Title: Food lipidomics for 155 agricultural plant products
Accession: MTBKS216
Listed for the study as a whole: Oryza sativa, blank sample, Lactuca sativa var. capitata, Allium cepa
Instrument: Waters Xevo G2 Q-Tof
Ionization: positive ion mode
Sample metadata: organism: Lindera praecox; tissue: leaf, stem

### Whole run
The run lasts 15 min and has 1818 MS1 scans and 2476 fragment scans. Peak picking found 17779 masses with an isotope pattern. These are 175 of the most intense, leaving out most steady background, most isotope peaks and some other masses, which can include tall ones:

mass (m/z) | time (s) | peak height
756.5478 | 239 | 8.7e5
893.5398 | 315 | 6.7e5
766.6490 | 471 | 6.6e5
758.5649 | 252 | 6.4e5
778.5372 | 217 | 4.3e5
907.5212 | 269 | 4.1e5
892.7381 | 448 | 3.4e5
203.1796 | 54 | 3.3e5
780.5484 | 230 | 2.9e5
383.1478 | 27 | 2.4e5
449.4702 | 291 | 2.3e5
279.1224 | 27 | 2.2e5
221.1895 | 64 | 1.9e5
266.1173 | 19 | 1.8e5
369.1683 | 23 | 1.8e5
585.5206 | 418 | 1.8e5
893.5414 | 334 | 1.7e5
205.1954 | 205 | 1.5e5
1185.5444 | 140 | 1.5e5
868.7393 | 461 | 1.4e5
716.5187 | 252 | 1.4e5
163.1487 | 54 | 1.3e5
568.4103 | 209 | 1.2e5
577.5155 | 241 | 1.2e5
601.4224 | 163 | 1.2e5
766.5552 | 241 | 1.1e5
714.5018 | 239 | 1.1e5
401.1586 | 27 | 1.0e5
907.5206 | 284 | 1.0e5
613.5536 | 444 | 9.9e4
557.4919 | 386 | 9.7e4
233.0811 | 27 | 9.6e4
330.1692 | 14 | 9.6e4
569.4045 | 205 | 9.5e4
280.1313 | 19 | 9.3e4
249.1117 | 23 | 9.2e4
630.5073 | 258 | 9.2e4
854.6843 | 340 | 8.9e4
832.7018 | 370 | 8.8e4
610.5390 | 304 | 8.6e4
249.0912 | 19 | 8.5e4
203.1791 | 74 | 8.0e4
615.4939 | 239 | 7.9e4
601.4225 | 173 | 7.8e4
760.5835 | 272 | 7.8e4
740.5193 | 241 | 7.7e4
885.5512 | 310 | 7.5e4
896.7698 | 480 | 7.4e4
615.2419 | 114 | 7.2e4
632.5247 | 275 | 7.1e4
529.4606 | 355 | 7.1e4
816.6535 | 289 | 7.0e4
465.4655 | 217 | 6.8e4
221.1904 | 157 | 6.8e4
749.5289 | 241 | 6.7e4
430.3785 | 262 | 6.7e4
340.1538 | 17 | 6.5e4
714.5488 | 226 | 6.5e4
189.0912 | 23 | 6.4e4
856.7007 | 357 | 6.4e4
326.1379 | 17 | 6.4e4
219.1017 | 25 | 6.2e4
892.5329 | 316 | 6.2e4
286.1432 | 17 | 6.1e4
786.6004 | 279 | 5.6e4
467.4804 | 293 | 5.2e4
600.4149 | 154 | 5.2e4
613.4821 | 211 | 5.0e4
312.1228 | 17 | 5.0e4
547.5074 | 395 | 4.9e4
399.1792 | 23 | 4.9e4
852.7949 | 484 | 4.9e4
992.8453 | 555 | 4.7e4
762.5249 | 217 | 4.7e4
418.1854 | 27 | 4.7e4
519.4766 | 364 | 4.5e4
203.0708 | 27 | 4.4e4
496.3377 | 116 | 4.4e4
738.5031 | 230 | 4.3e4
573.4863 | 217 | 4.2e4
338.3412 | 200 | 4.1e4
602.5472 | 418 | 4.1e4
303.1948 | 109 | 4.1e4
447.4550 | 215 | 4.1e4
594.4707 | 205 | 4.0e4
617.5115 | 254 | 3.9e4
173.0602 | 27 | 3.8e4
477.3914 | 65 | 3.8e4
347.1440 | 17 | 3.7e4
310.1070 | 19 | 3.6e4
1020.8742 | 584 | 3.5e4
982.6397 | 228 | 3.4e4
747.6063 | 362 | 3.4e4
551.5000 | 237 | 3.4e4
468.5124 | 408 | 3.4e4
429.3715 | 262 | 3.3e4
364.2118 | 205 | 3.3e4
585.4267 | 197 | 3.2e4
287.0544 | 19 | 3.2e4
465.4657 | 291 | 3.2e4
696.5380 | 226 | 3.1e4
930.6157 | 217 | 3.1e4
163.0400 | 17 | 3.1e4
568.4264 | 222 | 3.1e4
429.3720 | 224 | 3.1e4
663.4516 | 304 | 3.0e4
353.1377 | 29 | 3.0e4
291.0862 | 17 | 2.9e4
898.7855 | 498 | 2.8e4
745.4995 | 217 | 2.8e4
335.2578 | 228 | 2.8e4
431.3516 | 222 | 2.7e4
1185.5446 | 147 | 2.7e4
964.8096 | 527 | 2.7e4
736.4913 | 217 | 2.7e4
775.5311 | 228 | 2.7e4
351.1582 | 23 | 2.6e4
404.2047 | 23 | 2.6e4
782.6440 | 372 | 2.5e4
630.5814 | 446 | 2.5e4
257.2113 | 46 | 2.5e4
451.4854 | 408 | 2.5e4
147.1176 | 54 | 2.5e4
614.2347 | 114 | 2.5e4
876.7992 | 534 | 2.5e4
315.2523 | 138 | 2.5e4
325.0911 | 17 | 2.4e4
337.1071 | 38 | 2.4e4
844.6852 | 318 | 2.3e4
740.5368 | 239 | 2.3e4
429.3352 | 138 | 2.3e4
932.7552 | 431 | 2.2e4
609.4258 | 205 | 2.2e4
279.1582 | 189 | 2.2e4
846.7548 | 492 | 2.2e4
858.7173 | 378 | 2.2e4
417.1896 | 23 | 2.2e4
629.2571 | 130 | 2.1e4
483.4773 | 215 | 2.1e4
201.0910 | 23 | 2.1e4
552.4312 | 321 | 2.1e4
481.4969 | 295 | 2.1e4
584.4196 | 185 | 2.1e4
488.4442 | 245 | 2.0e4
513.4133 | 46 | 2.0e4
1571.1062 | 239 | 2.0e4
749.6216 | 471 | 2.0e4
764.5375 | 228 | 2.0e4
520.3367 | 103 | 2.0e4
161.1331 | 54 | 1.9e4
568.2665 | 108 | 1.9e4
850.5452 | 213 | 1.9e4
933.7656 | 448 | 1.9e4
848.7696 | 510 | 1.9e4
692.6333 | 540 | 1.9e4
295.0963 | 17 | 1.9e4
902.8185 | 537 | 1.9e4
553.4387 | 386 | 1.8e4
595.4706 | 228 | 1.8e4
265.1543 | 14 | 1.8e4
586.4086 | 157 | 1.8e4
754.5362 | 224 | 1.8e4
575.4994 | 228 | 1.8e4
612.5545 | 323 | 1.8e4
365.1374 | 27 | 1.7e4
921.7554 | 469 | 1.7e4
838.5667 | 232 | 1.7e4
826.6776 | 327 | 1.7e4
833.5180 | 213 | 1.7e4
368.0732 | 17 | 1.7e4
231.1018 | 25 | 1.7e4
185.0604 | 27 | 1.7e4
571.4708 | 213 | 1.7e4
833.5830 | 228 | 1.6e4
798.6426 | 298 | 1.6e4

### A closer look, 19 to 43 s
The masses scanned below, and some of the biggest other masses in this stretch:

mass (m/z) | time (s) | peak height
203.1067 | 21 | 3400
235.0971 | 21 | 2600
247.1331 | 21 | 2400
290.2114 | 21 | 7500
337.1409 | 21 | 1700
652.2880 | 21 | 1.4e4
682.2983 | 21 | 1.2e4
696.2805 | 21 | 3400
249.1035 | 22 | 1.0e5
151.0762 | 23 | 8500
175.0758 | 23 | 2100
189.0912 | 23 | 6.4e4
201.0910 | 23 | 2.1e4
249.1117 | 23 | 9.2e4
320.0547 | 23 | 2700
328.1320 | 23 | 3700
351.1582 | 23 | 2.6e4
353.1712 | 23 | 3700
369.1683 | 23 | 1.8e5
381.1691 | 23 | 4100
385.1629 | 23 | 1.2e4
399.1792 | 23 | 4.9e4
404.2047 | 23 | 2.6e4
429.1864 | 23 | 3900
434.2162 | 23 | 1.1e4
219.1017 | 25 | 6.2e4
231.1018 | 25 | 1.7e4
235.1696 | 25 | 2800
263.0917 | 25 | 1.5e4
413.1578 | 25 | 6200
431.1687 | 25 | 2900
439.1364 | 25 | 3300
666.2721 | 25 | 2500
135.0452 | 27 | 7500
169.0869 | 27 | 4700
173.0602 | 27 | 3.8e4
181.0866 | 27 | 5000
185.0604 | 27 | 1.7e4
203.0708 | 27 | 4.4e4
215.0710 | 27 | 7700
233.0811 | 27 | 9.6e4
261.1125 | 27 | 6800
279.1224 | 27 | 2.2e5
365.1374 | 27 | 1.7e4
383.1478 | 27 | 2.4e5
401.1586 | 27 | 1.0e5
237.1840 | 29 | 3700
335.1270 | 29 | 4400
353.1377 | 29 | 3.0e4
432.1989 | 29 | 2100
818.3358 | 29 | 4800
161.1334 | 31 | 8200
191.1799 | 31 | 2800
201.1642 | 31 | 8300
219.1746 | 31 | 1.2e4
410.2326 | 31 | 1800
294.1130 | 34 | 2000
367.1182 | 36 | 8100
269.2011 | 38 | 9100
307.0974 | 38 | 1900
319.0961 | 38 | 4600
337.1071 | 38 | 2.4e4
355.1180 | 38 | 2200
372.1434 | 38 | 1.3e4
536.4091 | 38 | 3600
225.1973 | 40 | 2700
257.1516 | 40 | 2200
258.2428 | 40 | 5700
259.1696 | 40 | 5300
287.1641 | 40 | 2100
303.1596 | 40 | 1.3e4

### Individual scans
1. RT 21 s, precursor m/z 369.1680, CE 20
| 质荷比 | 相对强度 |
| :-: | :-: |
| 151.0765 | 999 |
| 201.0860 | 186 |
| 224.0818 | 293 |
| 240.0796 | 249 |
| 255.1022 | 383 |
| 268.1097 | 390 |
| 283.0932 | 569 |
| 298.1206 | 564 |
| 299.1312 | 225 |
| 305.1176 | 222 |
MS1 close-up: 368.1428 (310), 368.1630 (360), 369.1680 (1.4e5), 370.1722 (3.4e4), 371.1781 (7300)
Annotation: Composition C22H25O5+; not identified further.
Peaks: 224.0818 = C15H12O2+• | 240.0796 = C15H12O3+• | 255.1022 = C16H15O3+ | 268.1097 = C17H16O3+• | 298.1206 = C18H18O4+• | 305.1176 = C20H17O3+

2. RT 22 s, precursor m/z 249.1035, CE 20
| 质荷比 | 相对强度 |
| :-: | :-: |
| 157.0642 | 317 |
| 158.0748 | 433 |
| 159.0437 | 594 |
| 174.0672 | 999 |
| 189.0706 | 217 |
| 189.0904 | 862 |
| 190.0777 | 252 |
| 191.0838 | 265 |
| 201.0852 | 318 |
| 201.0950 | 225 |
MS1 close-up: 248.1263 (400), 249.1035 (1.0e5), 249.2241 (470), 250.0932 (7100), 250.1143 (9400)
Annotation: Ranked ion formulas (unconfirmed): C14H18O2P+ 0.12. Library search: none.

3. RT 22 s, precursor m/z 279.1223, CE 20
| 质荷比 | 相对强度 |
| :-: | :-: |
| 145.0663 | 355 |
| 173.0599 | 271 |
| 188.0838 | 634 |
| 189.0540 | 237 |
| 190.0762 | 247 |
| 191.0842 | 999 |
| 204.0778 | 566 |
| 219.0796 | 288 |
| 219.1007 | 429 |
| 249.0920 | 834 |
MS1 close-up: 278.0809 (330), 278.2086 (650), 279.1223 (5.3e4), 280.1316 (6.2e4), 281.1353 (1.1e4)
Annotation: Composition C15H19O5+; not identified further. This scan alone may not settle the call.

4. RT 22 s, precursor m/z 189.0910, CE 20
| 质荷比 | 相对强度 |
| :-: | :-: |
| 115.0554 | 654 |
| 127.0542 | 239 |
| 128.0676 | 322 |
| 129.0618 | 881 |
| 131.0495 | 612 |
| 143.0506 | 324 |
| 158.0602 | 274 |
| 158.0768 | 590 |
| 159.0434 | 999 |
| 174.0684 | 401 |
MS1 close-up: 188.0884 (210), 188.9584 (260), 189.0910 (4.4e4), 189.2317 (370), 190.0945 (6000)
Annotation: Ion C12H13O2+, likely [M+H]+ of C12H12O2; structure open. Some main peaks are unassigned, so the spectrum may be mixed.

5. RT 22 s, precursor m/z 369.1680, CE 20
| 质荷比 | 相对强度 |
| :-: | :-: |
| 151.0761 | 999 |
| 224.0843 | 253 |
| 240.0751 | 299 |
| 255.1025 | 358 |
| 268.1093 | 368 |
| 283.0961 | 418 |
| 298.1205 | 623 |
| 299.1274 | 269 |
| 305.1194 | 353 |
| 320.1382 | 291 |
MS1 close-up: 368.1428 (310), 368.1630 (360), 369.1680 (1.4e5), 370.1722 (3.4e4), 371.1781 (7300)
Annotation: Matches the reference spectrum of eudesmin. Formula C22H26O6, ion [M+H-H2O]+, structure COc1ccc(C2OCC3C(c4ccc(OC)c(OC)c4)OCC23)cc1OC.
Peaks: 151.0761 = C9H11O2+ | 224.0843 = C15H12O2+• | 255.1025 = C16H15O3+ | 268.1093 = C17H16O3+• | 283.0961 = C17H15O4+ loss of C5H10O | 298.1205 = C18H18O4+• | 299.1274 = C18H19O4+ loss of C4H6O

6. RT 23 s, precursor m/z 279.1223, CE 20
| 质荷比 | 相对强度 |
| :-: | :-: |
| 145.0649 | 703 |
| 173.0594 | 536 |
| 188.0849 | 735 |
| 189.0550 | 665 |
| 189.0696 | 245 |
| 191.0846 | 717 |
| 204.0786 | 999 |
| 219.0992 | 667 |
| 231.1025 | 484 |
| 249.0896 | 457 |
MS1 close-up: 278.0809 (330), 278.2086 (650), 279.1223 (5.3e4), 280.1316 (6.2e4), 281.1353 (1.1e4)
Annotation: Ion C15H19O5+, likely [M+H]+ of C15H18O5; structure open.

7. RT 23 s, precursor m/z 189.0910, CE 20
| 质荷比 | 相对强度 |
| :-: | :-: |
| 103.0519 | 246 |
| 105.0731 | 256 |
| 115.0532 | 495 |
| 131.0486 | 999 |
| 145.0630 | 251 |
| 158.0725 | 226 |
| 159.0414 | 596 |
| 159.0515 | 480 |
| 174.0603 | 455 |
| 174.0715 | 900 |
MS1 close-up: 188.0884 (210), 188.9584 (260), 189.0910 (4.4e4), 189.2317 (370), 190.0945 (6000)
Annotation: Ion formula probably C12H13O2+. Some main peaks are unassigned, so the spectrum may be mixed.

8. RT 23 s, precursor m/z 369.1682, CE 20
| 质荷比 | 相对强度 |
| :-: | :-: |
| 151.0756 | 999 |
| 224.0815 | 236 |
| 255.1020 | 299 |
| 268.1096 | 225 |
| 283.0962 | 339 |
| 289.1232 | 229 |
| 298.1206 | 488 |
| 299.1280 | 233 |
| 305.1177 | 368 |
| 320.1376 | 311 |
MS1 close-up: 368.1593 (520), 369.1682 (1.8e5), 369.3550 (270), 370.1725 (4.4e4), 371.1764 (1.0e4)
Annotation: Tentatively eudesmin, COc1ccc(C2OCC3C(c4ccc(OC)c(OC)c4)OCC23)cc1OC (C22H26O6, [M+H-H2O]+). Class: Furanoid lignans.
Peaks: 151.0756 = C9H11O2+ | 255.1020 = C16H15O3+ | 268.1096 = C17H16O3+• | 283.0962 = C17H15O4+ loss of C5H10O | 289.1232 = C20H17O2+ | 298.1206 = C18H18O4+• | 299.1280 = C18H19O4+ loss of C4H6O | 305.1177 = C20H17O3+
Structure candidates for C22H26O6 [M+H-H2O]+, most likely first: eudesmin, COc1ccc(C2OCC3C(c4ccc(OC)c(OC)c4)OCC23)cc1OC: 52% | none of these: 48%

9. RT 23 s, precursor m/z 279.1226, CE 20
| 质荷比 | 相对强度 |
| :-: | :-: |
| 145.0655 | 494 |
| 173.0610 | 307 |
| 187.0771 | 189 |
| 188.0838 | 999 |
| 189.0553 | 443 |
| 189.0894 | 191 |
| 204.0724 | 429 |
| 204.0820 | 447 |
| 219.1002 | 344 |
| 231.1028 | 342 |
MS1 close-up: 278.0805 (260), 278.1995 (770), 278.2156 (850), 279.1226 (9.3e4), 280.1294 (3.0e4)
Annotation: Ion formula probably C15H19O5+. This scan alone may not settle the call.
Peaks: 145.0655 = C10H9O+ | 188.0838 = C12H12O2+• | 189.0553 = C11H9O3+ loss of C4H10O2 | 219.1002 = C13H15O3+ loss of C2H4O2 | 231.1028 = C14H15O3+ loss of CH4O2

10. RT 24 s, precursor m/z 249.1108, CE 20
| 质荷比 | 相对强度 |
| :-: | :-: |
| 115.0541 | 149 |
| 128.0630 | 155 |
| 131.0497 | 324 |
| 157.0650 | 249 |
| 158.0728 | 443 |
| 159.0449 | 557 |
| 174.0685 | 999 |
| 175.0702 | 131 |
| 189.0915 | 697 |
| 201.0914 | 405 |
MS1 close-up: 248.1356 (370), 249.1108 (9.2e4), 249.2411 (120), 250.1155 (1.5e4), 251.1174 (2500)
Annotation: Composition C14H17O4+; not identified further.
Peaks: 115.0541 = C9H7+ | 128.0630 = C10H8+• | 131.0497 = C9H7O+ | 157.0650 = C11H9O+ loss of C3H8O3 | 158.0728 = C11H10O+• | 159.0449 = C10H7O2+ loss of C4H10O2 | 174.0685 = C11H10O2+• | 189.0915 = C12H13O2+ loss of C2H4O2 | 201.0914 = C13H13O2+ loss of CH4O2

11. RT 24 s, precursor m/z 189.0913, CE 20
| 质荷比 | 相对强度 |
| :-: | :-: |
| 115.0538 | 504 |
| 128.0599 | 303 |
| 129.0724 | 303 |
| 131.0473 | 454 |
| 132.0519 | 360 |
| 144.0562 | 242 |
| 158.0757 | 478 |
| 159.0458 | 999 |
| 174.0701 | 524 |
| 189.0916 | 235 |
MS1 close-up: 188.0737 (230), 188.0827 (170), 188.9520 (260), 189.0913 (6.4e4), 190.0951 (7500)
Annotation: Appears at about the same time as scan 10, whose fragments include this mass, so it may be a piece formed before the scan. From this scan alone: Composition C12H13O2+; not identified further. This scan alone may not settle the call. Some main peaks are unassigned, so the spectrum may be mixed.

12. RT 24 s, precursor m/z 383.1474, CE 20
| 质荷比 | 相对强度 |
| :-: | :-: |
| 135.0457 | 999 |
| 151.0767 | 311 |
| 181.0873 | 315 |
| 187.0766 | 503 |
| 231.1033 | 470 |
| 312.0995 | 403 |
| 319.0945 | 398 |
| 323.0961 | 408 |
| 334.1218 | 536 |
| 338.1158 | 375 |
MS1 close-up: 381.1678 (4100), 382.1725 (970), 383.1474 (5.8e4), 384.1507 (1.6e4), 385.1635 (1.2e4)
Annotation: Ion formula probably C22H23O6+. This scan alone may not settle the call.

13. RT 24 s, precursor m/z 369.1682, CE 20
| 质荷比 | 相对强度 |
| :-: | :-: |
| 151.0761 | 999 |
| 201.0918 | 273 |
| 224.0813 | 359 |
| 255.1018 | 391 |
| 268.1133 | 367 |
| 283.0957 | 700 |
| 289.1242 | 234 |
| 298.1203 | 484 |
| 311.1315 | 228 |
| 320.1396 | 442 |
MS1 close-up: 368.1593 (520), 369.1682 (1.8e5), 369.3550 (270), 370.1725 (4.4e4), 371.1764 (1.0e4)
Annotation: Composition C22H25O5+; not identified further.
Peaks: 151.0761 = C9H11O2+ | 201.0918 = C13H13O2+ | 255.1018 = C16H15O3+ | 283.0957 = C17H15O4+ loss of C5H10O | 289.1242 = C20H17O2+ | 298.1203 = C18H18O4+• | 320.1396 = C21H20O3+•

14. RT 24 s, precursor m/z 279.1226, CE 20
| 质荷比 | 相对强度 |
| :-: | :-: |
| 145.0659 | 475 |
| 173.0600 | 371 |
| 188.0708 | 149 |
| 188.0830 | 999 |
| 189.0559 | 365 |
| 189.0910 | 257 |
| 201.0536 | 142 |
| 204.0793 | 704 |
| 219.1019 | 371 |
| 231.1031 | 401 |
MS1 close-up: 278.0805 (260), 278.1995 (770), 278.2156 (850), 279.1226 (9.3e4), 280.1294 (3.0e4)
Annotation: Ion C15H19O5+, likely [M+H]+ of C15H18O5; structure open.
Peaks: 173.0600 = C11H9O2+ | 188.0830 = C12H12O2+• | 189.0559 = C11H9O3+ loss of C4H10O2 | 189.0910 = C12H13O2+ loss of C3H6O3 | 201.0536 = C12H9O3+ | 204.0793 = C12H12O3+• | 219.1019 = C13H15O3+ loss of C2H4O2 | 231.1031 = C14H15O3+ loss of CH4O2

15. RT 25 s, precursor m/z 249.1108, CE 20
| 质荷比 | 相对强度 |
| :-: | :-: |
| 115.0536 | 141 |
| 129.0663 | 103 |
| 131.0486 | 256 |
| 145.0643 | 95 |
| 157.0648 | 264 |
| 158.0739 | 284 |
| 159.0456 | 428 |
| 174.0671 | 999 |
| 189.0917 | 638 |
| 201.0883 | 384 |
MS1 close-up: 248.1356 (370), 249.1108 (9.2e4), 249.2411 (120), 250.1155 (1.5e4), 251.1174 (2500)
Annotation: Composition C14H17O4+; not identified further.
Peaks: 115.0536 = C9H7+ | 131.0486 = C9H7O+ | 145.0643 = C10H9O+ | 157.0648 = C11H9O+ loss of C3H8O3 | 174.0671 = C11H10O2+• | 189.0917 = C12H13O2+ loss of C2H4O2

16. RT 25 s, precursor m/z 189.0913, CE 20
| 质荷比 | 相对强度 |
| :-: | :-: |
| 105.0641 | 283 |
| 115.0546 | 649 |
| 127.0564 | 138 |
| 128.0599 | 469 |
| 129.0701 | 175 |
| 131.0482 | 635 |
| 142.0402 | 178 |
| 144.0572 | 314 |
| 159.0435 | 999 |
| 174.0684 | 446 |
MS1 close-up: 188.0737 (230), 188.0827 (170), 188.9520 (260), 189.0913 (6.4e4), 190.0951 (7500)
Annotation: Comes out with scan 10, which has this ion among its fragments, so it may be a piece broken off in the ion source. Going by this scan only: Composition C12H13O2+; not identified further.
Peaks: 115.0546 = C9H7+ loss of C3H6O2 | 129.0701 = C10H9+ loss of C2H4O2 | 131.0482 = C9H7O+ loss of C3H6O | 144.0572 = C10H8O+• | 159.0435 = C10H7O2+ loss of C2H6 | 174.0684 = C11H10O2+•

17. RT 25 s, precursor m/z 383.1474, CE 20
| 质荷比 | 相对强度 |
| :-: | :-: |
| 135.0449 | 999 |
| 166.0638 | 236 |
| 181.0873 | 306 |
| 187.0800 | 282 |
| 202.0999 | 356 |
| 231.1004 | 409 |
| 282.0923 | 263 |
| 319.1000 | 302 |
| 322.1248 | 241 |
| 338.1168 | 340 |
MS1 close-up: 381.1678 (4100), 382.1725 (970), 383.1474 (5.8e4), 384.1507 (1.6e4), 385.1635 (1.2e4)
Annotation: Ion formula probably C22H23O6+. This scan alone may not settle the call. Some main peaks are unassigned, so the spectrum may be mixed.

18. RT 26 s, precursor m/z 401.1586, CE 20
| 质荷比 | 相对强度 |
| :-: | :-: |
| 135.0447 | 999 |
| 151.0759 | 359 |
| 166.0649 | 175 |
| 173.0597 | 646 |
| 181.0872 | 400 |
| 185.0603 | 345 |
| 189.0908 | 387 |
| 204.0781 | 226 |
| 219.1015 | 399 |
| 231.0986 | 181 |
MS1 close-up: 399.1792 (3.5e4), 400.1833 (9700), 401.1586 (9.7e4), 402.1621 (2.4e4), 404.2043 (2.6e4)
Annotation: Tentatively aschantin, COc1cc(C2OCC3C(c4ccc5c(c4)OCO5)OCC23)cc(OC)c1OC (C22H24O7, [M+H]+).
Peaks: 135.0447 = C8H7O2+ | 151.0759 = C9H11O2+ | 173.0597 = C11H9O2+ | 185.0603 = C12H9O2+ | 189.0908 = C12H13O2+ | 204.0781 = C12H12O3+• | 219.1015 = C13H15O3+
Structure candidates for C22H24O7 [M+H]+, most likely first: aschantin, COc1cc(C2OCC3C(c4ccc5c(c4)OCO5)OCC23)cc(OC)c1OC: 58% | COc1ccc(C2OCC3C(c4ccc5c(c4)OCO5)OCC23)c(OC)c1OC: 4% | none of these: 38%

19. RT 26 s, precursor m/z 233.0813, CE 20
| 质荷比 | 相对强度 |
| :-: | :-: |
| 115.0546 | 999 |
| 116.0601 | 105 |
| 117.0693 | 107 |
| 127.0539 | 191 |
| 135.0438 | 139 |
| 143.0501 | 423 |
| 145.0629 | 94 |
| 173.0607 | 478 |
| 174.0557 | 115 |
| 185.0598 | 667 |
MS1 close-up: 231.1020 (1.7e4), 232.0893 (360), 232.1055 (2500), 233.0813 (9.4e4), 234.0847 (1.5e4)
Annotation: Ion C13H13O4+, likely [M+H]+ of C13H12O4; structure open.
Peaks: 115.0546 = C9H7+ | 117.0693 = C9H9+ | 127.0539 = C10H7+ | 135.0438 = C8H7O2+ loss of C5H6O2 | 143.0501 = C10H7O+ loss of C3H6O3 | 173.0607 = C11H9O2+ loss of C2H4O2 | 185.0598 = C12H9O2+ loss of CH4O2
Structure candidates, most likely first: Samin, OC1OCC2C(c3ccc4c(c3)OCO4)OCC12 as [M+H-H2O]+: 8% | O=C1CC(C=Cc2ccc3c(c2)OCO3)CO1 as [M+H]+ (in silico): 4% | 5-(1,3-benzodioxol-5-yl)-3-methylpenta-2,4-dienoic acid, CC(C=Cc1ccc2c(c1)OCO2)=CC(=O)O as [M+H]+: 4% | none of these: 84%

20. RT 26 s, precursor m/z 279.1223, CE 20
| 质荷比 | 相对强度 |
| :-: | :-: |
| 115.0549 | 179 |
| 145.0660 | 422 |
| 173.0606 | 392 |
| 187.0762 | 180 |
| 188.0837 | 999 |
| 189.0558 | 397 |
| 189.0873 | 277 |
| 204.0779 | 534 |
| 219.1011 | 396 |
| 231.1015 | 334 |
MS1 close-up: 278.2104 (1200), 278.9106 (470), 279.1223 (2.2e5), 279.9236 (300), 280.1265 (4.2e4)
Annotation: Ion C15H19O5+, likely [M+H]+ of C15H18O5; structure open.
Peaks: 115.0549 = C9H7+ | 173.0606 = C11H9O2+ | 187.0762 = C12H11O2+ loss of C3H8O3 | 188.0837 = C12H12O2+• | 189.0558 = C11H9O3+ loss of C4H10O2 | 204.0779 = C12H12O3+• | 219.1011 = C13H15O3+ loss of C2H4O2 | 231.1015 = C14H15O3+ loss of CH4O2

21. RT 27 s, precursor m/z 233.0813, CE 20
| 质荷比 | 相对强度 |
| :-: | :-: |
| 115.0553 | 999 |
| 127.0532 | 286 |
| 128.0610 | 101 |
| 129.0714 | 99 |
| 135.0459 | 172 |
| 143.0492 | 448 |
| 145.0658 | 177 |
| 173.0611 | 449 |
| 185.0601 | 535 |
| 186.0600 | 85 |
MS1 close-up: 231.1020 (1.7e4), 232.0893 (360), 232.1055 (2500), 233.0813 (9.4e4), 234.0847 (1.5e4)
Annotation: Composition C13H13O4+; not identified further. This scan alone may not settle the call.

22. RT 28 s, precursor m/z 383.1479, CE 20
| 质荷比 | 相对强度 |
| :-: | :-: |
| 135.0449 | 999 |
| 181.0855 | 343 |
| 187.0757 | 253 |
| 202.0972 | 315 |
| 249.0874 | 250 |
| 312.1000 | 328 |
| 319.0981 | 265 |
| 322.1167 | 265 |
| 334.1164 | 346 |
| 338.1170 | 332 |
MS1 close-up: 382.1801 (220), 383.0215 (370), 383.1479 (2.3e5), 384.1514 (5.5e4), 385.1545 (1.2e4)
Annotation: Ion formula probably C22H23O6+.

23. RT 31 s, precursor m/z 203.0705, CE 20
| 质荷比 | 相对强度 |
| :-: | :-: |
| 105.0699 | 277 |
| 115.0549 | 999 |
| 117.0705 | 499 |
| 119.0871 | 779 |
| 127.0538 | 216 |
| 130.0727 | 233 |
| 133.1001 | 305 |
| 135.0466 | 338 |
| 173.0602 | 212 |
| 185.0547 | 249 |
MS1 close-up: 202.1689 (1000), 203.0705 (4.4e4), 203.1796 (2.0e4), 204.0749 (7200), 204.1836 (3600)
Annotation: Composition C12H11O3+; not identified further. Some main peaks are unassigned, so the spectrum may be mixed.

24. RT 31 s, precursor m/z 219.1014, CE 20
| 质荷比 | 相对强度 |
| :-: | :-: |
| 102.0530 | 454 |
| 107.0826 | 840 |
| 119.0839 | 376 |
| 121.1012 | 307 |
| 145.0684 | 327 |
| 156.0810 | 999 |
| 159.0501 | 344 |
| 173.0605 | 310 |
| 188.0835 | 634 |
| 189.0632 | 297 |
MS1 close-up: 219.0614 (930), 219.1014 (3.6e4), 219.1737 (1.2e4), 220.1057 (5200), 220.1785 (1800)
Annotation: Comes out with scan 18, whose fragments include this mass, so it may be a piece formed before the scan. Going by this scan only: Ion formula probably C13H15O3+. Some main peaks are unassigned, so the spectrum may be mixed.

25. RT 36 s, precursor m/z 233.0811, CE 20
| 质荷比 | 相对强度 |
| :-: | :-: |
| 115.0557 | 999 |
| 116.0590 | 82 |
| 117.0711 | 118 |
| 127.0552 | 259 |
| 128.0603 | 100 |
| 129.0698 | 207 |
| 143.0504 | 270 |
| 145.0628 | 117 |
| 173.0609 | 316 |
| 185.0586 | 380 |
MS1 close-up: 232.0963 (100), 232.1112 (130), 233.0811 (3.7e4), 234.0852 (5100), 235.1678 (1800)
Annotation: Composition C13H13O4+; not identified further. This scan alone may not settle the call.

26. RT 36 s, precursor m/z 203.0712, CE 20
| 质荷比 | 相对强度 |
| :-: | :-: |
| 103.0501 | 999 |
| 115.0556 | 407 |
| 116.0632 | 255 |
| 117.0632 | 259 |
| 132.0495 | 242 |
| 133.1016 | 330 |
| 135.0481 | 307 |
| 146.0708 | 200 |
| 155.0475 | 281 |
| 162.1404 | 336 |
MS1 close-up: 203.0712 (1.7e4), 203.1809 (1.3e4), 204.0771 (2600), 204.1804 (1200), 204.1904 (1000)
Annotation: Composition C12H11O3+; not identified further. This scan alone may not settle the call. Some main peaks are unassigned, so the spectrum may be mixed.

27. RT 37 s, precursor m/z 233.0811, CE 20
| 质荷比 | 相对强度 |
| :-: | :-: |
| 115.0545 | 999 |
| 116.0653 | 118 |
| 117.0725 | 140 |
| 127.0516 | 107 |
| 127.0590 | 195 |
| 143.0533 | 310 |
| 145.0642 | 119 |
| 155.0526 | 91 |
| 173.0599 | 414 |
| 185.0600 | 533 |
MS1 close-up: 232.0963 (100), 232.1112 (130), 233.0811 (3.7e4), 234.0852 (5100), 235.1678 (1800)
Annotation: Ion C13H13O4+, likely [M+H]+ of C13H12O4; structure open. This scan alone may not settle the call.
Peaks: 115.0545 = C9H7+ | 145.0642 = C10H9O+ loss of C3H4O3 | 173.0599 = C11H9O2+ loss of C2H4O2 | 185.0600 = C12H9O2+ loss of CH4O2
Structure candidates, most likely first: Samin, OC1OCC2C(c3ccc4c(c3)OCO4)OCC12 as [M+H-H2O]+: 7% | O=C1CC(C=Cc2ccc3c(c2)OCO3)CO1 as [M+H]+ (in silico): 4% | 5-(1,3-benzodioxol-5-yl)-3-methylpenta-2,4-dienoic acid, CC(C=Cc1ccc2c(c1)OCO2)=CC(=O)O as [M+H]+: 4% | none of these: 85%

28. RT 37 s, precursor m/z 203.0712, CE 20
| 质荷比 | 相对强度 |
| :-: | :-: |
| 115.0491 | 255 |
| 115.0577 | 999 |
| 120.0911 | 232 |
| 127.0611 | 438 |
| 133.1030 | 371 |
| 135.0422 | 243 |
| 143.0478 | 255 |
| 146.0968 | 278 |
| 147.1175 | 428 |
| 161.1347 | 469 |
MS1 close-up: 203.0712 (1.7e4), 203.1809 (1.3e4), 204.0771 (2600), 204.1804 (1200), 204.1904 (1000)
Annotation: Composition C12H11O3+; not identified further. This scan alone may not settle the call. Some main peaks are unassigned, so the spectrum may be mixed.

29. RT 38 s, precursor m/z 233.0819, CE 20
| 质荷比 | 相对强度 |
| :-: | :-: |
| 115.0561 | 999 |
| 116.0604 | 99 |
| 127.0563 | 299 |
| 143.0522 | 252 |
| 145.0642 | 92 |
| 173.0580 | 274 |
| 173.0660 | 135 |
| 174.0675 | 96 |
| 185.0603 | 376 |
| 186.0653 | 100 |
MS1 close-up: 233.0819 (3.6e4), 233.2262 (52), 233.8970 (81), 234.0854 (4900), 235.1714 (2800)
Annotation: Composition C13H13O4+; not identified further. This scan alone may not settle the call. Some main peaks are unassigned, so the spectrum may be mixed.

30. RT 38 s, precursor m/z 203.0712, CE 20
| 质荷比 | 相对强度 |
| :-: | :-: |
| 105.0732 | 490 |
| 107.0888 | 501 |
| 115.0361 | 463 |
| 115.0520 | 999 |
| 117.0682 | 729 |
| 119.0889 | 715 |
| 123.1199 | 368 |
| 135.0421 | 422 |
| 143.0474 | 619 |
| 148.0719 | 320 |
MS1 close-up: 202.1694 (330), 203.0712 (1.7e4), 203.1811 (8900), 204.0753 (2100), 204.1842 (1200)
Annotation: Composition C12H11O3+; not identified further. This scan alone may not settle the call. Some main peaks are unassigned, so the spectrum may be mixed.

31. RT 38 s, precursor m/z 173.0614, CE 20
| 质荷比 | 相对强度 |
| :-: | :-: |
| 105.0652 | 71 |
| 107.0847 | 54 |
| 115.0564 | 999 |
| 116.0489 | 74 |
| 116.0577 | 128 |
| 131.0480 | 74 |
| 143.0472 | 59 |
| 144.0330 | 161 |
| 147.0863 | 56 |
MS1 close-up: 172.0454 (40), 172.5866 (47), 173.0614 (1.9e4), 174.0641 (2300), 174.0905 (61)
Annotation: This mass peaks at the same time as that of scan 18, whose fragments include this mass, so it may be a piece broken off in the ion source. Going by this scan only: No formula scored well. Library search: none.

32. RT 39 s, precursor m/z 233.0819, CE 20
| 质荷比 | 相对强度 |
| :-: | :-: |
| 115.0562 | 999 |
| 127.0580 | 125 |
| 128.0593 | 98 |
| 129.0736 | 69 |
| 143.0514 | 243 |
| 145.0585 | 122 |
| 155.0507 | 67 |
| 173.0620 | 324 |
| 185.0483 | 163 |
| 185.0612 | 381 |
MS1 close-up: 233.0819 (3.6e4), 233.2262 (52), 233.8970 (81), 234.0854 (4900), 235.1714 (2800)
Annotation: Composition C13H13O4+; not identified further. This scan alone may not settle the call. Some main peaks are unassigned, so the spectrum may be mixed.

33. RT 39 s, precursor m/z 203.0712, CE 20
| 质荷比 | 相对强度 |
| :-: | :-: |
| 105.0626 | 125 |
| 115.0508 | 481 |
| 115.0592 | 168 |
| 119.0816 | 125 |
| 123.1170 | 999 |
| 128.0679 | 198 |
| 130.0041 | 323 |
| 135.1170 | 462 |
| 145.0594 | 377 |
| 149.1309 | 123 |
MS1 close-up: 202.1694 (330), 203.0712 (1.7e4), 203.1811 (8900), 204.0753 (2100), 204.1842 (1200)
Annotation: Ion formula probably C12H11O3+. This scan alone may not settle the call. Some main peaks are unassigned, so the spectrum may be mixed.

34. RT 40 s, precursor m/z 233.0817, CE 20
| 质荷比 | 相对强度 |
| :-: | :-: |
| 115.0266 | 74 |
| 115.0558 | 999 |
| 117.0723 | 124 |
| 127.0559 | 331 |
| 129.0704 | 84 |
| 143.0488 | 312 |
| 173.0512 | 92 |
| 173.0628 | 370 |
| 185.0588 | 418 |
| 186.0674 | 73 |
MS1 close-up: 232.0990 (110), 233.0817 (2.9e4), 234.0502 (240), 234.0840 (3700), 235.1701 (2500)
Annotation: Composition C13H13O4+; not identified further. This scan alone may not settle the call. Some main peaks are unassigned, so the spectrum may be mixed.

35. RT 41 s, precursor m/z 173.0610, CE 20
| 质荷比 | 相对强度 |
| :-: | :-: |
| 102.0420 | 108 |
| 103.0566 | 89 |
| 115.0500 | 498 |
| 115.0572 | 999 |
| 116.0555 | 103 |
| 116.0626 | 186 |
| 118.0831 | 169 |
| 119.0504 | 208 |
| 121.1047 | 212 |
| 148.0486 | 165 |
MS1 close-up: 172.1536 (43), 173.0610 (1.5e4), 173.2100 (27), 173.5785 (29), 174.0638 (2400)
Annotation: This mass peaks at the same time as that of scan 18, which has this ion among its fragments, so it may be a piece formed before the scan. From this scan alone: No formula scored well. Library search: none.

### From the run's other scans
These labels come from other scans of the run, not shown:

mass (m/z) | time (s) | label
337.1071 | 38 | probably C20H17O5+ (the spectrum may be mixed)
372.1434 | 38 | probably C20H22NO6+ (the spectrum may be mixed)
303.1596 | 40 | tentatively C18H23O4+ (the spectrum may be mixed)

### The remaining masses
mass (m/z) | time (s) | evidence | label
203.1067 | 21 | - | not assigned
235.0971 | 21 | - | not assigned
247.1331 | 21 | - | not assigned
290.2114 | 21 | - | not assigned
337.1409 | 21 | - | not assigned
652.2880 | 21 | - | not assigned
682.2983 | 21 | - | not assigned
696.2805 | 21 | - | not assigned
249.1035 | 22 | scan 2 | not assigned
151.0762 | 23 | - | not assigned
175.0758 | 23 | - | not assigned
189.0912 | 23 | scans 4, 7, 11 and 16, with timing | C12H13O2+, probably an in-source fragment of the molecule that gives 249.1117 (C14H17O4+)
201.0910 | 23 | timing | probably an in-source fragment of the molecule that gives 249.1117 (C14H17O4+)
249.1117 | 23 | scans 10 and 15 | C14H17O4+
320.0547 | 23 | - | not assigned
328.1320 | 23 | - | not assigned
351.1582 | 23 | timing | probably [M+H-2H2O]+ of the molecule that gives 369.1683 (putatively eudesmin)
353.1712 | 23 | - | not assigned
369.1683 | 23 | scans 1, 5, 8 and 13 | putatively eudesmin, C22H26O6 [M+H-H2O]+
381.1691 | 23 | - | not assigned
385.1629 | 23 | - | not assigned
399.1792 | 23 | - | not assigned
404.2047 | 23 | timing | probably [M+NH4]+ of the molecule that gives 369.1683 (putatively eudesmin)
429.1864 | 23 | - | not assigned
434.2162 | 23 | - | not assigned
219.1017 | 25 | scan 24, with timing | C13H15O3+, probably an in-source fragment of the molecule that gives 401.1586 (tentatively aschantin)
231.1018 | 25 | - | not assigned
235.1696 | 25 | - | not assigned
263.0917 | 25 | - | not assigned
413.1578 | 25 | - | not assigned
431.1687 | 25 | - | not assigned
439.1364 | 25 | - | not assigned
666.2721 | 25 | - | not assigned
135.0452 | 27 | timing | probably an in-source fragment of the molecule that gives 401.1586 (tentatively aschantin)
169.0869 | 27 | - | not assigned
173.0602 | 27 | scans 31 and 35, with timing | probably an in-source fragment of the molecule that gives 401.1586 (tentatively aschantin)
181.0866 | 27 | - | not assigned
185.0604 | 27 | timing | probably an in-source fragment of the molecule that gives 401.1586 (tentatively aschantin)
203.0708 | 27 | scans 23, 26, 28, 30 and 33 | probably C12H11O3+ (the spectrum may be mixed)
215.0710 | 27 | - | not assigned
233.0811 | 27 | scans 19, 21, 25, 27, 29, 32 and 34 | probably C13H12O4 [M+H]+
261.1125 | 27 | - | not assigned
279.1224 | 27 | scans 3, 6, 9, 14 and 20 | probably C15H18O5 [M+H]+
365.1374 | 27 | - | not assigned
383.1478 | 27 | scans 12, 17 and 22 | tentatively C22H23O6+
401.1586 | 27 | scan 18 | tentatively aschantin, C22H24O7 [M+H]+
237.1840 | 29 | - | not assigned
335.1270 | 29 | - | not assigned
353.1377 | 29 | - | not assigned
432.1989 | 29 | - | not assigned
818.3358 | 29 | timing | probably [2M+NH4]+ of the molecule that gives 401.1586 (tentatively aschantin)
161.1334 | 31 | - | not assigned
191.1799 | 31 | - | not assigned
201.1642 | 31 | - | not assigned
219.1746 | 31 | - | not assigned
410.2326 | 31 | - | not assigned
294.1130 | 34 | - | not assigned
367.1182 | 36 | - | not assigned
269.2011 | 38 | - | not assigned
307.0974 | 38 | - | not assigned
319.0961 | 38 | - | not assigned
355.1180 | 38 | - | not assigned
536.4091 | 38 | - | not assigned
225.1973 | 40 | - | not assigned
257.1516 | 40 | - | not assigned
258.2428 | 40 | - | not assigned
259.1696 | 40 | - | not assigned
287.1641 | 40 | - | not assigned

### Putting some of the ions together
- At 23 s, 3 masses probably come from one molecule, putatively eudesmin (C22H26O6): 369.1683 [M+H-H2O]+, 404.2047 [M+NH4]+ and 351.1582 [M+H-2H2O]+.
- At 27 s, 6 masses probably come from one molecule, tentatively aschantin (C22H24O7): 401.1586 [M+H]+, 818.3358 [2M+NH4]+, 135.0452 fragment, 173.0602 fragment, 185.0604 fragment and 219.1017 fragment.